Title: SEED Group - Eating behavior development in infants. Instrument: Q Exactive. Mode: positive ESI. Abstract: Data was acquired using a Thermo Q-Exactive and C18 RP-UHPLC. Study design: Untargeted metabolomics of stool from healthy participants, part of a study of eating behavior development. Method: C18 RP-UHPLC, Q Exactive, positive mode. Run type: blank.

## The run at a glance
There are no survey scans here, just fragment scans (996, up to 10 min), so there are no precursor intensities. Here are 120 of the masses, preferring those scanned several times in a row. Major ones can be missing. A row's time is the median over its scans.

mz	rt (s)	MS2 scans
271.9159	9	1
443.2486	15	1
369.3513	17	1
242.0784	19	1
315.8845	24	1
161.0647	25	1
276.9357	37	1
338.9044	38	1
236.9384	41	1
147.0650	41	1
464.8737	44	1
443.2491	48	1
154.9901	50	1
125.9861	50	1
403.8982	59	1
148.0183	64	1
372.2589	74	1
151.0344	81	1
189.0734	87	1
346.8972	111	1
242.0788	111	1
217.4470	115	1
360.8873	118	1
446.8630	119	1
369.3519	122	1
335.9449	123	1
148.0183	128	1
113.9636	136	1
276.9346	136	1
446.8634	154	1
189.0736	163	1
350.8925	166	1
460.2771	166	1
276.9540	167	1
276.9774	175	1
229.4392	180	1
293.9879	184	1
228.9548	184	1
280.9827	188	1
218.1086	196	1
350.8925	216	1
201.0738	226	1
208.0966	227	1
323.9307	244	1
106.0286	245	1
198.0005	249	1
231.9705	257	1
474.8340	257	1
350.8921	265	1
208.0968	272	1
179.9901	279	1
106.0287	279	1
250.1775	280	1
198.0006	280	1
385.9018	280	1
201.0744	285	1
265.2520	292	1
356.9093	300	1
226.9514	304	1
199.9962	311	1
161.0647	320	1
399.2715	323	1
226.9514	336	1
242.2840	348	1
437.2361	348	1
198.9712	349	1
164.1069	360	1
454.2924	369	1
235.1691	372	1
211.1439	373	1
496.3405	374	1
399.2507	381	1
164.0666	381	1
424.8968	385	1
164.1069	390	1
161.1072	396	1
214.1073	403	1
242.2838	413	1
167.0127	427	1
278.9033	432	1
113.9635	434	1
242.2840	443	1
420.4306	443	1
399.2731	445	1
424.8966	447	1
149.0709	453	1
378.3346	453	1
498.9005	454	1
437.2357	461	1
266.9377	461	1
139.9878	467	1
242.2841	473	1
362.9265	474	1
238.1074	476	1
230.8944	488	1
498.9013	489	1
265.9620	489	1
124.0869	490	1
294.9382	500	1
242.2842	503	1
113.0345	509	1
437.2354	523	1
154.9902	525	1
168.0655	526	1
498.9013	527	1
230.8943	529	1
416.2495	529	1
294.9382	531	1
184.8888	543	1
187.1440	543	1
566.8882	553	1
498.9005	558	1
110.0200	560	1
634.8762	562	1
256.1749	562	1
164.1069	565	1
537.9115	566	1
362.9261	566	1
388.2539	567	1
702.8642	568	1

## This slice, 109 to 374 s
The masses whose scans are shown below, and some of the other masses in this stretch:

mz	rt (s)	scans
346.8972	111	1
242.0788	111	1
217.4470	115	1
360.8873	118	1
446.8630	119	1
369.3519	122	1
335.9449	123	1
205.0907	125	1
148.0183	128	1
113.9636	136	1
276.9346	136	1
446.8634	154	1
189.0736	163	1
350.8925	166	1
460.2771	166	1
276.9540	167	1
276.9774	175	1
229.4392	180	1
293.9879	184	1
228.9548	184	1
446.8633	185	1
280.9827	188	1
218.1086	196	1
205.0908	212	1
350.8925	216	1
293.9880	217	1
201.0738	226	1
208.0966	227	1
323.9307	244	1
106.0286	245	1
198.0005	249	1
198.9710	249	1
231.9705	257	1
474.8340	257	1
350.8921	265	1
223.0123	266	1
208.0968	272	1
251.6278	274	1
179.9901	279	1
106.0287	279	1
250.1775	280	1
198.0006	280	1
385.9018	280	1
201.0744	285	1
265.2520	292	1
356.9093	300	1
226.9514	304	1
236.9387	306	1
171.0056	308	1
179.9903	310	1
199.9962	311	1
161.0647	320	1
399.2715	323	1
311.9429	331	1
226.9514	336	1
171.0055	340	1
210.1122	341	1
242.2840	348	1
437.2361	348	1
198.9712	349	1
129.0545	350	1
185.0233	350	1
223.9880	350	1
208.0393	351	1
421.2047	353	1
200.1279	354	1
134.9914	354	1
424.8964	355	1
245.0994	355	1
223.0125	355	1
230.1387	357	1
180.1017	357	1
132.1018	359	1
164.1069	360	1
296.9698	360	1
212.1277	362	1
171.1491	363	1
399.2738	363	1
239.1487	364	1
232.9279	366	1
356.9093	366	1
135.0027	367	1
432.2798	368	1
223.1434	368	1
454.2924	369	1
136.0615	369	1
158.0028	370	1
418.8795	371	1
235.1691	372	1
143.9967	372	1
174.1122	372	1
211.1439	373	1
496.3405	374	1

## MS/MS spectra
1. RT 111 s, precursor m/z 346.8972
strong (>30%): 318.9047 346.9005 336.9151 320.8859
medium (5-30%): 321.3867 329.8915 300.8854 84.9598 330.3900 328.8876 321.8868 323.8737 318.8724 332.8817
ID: Reads as inorganic or metal-containing ion.

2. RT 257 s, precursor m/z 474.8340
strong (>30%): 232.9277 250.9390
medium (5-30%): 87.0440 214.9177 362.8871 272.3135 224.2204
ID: Reads as inorganic or metal-containing ion.

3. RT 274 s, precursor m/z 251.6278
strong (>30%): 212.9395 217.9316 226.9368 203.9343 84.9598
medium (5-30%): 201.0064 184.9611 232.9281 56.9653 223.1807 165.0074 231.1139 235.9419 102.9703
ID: Reads as inorganic or metal-containing ion.

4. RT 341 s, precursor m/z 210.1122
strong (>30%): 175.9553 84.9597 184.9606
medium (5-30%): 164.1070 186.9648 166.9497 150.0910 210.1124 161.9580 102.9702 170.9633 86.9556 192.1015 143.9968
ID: Best ion formula, uncertain: C11H16NO3+. Much of the strong signal is not assigned to this ion.

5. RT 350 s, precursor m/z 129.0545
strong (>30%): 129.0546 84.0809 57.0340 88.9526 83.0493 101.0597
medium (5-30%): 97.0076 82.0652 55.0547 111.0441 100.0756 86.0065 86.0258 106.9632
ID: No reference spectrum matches. No confident formula. Mass differences fit H2O to 111.0441, CO to 101.0597, CH2O2 to 83.0493, C2H2O3 to 55.0547. Small ions: 111.0441 C6H7O2+, 101.0597 C5H9O2+, 83.0493 C5H7O+, 57.0340 C3H5O+, 55.0547 C4H7+.

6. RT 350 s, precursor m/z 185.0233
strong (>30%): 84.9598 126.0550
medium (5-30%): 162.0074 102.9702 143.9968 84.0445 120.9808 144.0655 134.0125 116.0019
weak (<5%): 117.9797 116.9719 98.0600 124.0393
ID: Probably not a sample metabolite as such: calcium adduct ion, CaC5H9N2O3+.

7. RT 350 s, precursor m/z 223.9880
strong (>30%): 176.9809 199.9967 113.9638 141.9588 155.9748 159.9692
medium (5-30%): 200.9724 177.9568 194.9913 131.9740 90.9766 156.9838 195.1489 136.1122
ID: Reads as inorganic or metal-containing ion.

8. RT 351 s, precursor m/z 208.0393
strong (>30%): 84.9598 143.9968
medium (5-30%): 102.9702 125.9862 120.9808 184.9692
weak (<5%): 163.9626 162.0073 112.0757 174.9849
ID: Probably not a sample metabolite as such: calcium adduct ion, CaC7H10N3O2+.

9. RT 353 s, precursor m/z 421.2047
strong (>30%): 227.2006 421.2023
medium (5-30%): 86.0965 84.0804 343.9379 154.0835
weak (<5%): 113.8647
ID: Likely formula C17H34O10 ([M+Na]+, ion C17H34NaO10+). Likely class: Carboxylic acids and derivatives. This ion alone may not settle the call.
Peaks:
  227.2006: C14H27O2+
  421.2023: precursor

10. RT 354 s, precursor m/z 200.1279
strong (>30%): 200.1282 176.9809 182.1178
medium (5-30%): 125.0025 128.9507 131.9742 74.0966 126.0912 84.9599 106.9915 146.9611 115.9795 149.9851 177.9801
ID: Best ion formula, uncertain: C10H18NO3+.

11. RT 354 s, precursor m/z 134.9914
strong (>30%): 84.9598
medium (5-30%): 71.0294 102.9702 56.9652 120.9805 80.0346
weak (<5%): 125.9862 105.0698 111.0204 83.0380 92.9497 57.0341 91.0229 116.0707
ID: Reads as inorganic or metal-containing ion. A better scan would help confirm this.

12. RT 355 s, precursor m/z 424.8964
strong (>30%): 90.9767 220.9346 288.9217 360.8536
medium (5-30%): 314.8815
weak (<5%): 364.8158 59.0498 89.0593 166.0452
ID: Reads as inorganic or metal-containing ion. A better scan would help confirm this.

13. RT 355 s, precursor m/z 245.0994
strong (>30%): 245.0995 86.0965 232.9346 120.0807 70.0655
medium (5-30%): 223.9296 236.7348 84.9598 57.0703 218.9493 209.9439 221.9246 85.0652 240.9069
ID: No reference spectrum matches. No confident formula. Small ions: 120.0807 C8H10N+, 86.0965 C5H12N+, 85.0652 C5H9O+, 70.0655 C4H8N+, 57.0703 C4H9+. Possible markers: 120.0807 (phenylalanine immonium), 86.0965 (leucine or isoleucine immonium), 70.0655 (proline immonium).

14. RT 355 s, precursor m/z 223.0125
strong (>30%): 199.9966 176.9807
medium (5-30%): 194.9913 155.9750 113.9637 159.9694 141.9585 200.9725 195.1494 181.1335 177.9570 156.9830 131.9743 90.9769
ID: Reads as metal adduct ion.

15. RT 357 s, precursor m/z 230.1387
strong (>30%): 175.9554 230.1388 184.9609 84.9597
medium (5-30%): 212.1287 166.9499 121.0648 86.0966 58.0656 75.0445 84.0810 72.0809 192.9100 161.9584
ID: Best ion formula, uncertain: C12H16N5+. A better scan would help confirm this. Much of the strong signal is not assigned to this ion.

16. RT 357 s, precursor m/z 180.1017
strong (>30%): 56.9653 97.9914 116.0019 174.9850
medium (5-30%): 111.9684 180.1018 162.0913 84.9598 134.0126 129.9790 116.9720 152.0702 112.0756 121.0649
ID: Likely formula C10H13NO2 ([M+H]+, ion C10H14NO2+). Much of the strong signal is not assigned to this ion.

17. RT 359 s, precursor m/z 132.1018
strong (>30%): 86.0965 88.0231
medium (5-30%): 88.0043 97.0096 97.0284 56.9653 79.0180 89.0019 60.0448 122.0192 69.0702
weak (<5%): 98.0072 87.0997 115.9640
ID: Tentatively Leucine, CC(C)CC(N)C(=O)O or a related isomer (C6H13NO2, [M+H]+). Likely class: Carboxylic acids and derivatives.
Peaks:
  60.0448: C2H6NO+ loss of C4H8O
  69.0702: C5H9+ loss of CH5NO2
  86.0965: C5H12N+ loss of CH2O2

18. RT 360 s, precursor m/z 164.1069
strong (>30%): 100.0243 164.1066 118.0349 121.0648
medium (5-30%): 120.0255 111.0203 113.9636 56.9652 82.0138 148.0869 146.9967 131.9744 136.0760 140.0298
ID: Best ion formula, uncertain: C10H14NO+. A better scan would help confirm this. Much of the strong signal is not assigned to this ion.

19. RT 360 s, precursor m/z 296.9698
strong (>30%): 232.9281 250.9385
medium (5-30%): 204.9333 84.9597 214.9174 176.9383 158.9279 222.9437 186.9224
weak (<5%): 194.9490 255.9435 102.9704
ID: Reads as inorganic or metal-containing ion.

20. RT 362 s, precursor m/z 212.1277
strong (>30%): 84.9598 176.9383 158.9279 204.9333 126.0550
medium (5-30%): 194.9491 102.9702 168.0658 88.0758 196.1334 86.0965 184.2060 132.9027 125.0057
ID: Best ion formula, uncertain: C11H18NO3+. A better scan would help confirm this. Much of the strong signal is not assigned to this ion.

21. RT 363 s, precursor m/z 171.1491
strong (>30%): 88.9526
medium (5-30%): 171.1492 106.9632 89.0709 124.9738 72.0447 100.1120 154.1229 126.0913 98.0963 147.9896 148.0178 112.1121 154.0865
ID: Best ion formula, uncertain: C9H19N2O+. Much of the strong signal is not assigned to this ion.

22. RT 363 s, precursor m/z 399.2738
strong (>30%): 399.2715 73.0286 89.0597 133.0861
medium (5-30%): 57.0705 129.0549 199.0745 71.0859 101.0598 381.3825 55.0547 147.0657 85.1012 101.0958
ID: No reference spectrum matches. Ranked ion formulas (unconfirmed): C22H39O6+, score 0.88. If right, neutral C22H38O6, [M+H]+. If C22H39O6+: peaks explained: 199.0745 C13H11O2+, 147.0657 C6H11O4+, 129.0549 C6H9O3+, 101.0958 C6H13O+, 101.0598 C5H9O2+, 85.1012 C6H13+, 73.0286 C3H5O2+, 71.0859 C5H11+, 57.0705 C4H9+, 55.0547 C4H7+.

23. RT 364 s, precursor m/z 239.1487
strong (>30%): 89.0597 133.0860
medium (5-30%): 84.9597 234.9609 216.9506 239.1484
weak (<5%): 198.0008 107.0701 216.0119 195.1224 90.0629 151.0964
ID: Likely pentaethylene glycol, OCCOCCOCCOCCOCCO (C10H22O6, [M+H]+). Likely class: Organooxygen compounds.
Peaks:
  89.0597: C4H9O2+ (*CCOCCO)
  133.0860: C6H13O3+ (*CCOCCOCCO)
  239.1484: precursor
Chance of each structure for C10H22O6 [M+H]+:
  pentaethylene glycol, OCCOCCOCCOCCOCCO, p=87%
  not listed, p=13%

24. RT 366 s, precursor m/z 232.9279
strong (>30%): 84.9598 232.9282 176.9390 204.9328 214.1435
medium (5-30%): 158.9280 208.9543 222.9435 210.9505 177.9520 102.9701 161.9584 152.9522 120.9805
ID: Reads as inorganic or metal-containing ion.

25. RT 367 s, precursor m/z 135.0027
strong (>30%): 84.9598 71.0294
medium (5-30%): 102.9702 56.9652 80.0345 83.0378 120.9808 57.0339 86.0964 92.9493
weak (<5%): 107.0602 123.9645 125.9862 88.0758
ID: Reads as inorganic or metal-containing ion. A better scan would help confirm this.

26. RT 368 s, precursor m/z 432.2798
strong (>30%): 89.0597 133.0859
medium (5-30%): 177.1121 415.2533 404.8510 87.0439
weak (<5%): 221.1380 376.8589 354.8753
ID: Likely Nonaethylene glycol, OCCOCCOCCOCCOCCOCCOCCOCCOCCO (C18H38O10, [M+NH4]+). Likely class: Organooxygen compounds.
Peaks:
  87.0439: C4H7O2+
  89.0597: C4H9O2+ (*CCOCCO)
  133.0859: C6H13O3+ (*CCOCCOCCO)
  177.1121: C8H17O4+ (*CCOCCOCCOCCO)
  415.2533: C18H39O10+ loss of NH3
Chance of each structure for C18H38O10 [M+NH4]+:
  Nonaethylene glycol, OCCOCCOCCOCCOCCOCCOCCOCCOCCO, p=88%
  not listed, p=12%

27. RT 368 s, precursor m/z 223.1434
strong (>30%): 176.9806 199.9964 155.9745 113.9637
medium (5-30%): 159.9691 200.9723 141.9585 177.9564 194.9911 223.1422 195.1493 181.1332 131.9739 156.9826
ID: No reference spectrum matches. No confident formula. Mass differences fit CO to 195.1493, C2H2O to 181.1332.

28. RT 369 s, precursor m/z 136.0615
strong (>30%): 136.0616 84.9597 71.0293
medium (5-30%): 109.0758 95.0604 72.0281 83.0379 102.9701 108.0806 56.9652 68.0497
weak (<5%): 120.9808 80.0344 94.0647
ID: Best ion formula, uncertain: C5H6N5+. The call may need more than this one scan.

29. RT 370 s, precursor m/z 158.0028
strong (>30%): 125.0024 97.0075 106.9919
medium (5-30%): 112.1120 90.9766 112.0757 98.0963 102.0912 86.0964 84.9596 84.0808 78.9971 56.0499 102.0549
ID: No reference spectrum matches. No confident formula.

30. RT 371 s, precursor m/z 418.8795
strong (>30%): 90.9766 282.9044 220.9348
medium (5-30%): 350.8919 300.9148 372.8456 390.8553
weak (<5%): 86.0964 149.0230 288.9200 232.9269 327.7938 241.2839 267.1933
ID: Reads as inorganic or metal-containing ion.

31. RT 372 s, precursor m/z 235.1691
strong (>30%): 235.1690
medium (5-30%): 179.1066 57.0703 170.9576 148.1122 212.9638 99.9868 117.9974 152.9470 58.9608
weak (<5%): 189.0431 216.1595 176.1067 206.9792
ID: The ion is C15H23O2+.

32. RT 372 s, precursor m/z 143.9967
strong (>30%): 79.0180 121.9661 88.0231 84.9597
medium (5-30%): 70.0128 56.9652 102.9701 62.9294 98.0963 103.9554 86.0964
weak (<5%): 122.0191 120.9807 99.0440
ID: Reads as inorganic or metal-containing ion. A better scan would help confirm this.

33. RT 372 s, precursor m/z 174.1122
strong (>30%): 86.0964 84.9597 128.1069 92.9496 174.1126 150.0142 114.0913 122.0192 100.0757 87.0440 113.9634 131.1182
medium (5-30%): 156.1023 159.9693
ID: Likely formula C8H15NO3 ([M+H]+, ion C8H16NO3+).

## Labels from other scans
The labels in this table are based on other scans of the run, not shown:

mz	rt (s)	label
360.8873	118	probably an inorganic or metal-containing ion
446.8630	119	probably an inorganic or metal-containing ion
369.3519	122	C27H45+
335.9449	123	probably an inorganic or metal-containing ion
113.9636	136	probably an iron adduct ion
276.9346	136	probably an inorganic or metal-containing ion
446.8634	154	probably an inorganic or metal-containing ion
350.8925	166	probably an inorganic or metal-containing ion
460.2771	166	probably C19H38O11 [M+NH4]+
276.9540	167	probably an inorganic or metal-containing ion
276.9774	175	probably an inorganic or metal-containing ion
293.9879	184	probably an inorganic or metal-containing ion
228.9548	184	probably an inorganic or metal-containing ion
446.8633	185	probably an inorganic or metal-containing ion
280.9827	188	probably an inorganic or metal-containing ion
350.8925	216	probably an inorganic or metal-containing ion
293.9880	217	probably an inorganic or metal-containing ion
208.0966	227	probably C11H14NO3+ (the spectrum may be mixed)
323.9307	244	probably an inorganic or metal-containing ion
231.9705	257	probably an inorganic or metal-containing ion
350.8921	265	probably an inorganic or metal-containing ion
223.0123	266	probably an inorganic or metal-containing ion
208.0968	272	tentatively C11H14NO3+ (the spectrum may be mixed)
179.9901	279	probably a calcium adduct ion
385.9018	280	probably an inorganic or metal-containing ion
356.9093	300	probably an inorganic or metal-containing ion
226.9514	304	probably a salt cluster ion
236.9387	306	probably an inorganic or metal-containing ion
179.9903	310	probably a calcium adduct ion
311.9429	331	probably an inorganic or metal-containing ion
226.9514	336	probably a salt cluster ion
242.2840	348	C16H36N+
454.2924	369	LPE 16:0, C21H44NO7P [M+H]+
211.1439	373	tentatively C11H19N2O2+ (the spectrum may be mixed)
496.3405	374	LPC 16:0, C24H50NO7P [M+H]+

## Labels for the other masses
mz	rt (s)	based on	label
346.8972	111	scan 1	probably an inorganic or metal-containing ion
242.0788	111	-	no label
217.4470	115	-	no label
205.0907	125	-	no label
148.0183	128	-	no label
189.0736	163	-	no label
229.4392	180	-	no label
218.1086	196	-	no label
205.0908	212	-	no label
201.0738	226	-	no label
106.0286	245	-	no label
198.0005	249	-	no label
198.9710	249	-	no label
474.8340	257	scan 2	probably an inorganic or metal-containing ion
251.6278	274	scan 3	probably an inorganic or metal-containing ion
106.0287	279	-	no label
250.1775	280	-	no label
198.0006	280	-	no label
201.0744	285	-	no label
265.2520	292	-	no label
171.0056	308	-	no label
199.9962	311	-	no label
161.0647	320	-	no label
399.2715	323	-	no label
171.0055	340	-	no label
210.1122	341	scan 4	tentatively C11H16NO3+ (the spectrum may be mixed)
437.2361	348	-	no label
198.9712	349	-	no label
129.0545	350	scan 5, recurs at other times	no label (perhaps background, or a peak's tail)
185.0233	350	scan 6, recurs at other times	probably a calcium adduct ion (perhaps background, or a peak's tail)
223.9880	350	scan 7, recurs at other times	probably an inorganic or metal-containing ion (perhaps background, or a peak's tail)
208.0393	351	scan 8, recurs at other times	probably a calcium adduct ion (perhaps background, or a peak's tail)
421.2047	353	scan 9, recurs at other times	probably C17H34O10 [M+Na]+ (perhaps background, or a peak's tail)
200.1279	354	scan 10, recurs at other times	tentatively C10H18NO3+ (perhaps background, or a peak's tail)
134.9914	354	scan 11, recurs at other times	probably an inorganic or metal-containing ion (perhaps background, or a peak's tail)
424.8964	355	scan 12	probably an inorganic or metal-containing ion
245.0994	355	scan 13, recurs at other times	no label (perhaps background, or a peak's tail)
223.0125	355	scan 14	probably a metal adduct ion
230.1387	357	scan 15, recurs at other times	tentatively C12H16N5+ (the spectrum may be mixed) (perhaps background, or a peak's tail)
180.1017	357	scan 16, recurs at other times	probably C10H13NO2 [M+H]+ (the spectrum may be mixed) (perhaps background, or a peak's tail)
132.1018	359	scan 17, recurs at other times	tentatively Leucine or an isomer, C6H13NO2 [M+H]+ (perhaps background, or a peak's tail)
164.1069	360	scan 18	tentatively C10H14NO+ (the spectrum may be mixed)
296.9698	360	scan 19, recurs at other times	probably an inorganic or metal-containing ion (perhaps background, or a peak's tail)
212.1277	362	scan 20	tentatively C11H18NO3+ (the spectrum may be mixed)
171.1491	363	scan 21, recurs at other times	tentatively C9H19N2O+ (the spectrum may be mixed) (perhaps background, or a peak's tail)
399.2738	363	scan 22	no label
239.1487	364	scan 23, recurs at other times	likely pentaethylene glycol, C10H22O6 [M+H]+, usually a lab contaminant (perhaps background, or a peak's tail)
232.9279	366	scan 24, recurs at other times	probably an inorganic or metal-containing ion (perhaps background, or a peak's tail)
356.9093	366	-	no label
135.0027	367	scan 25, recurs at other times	probably an inorganic or metal-containing ion (perhaps background, or a peak's tail)
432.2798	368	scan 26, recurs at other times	likely Nonaethylene glycol, C18H38O10 [M+NH4]+, usually a lab contaminant (perhaps background, or a peak's tail)
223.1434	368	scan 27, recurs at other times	no label (perhaps background, or a peak's tail)
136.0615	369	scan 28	tentatively C5H6N5+
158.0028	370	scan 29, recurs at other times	no label (perhaps background, or a peak's tail)
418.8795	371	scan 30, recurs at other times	probably an inorganic or metal-containing ion (perhaps background, or a peak's tail)
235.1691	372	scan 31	probably C15H23O2+
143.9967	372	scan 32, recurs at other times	probably an inorganic or metal-containing ion (perhaps background, or a peak's tail)
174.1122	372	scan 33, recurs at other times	probably C8H15NO3 [M+H]+ (perhaps background, or a peak's tail)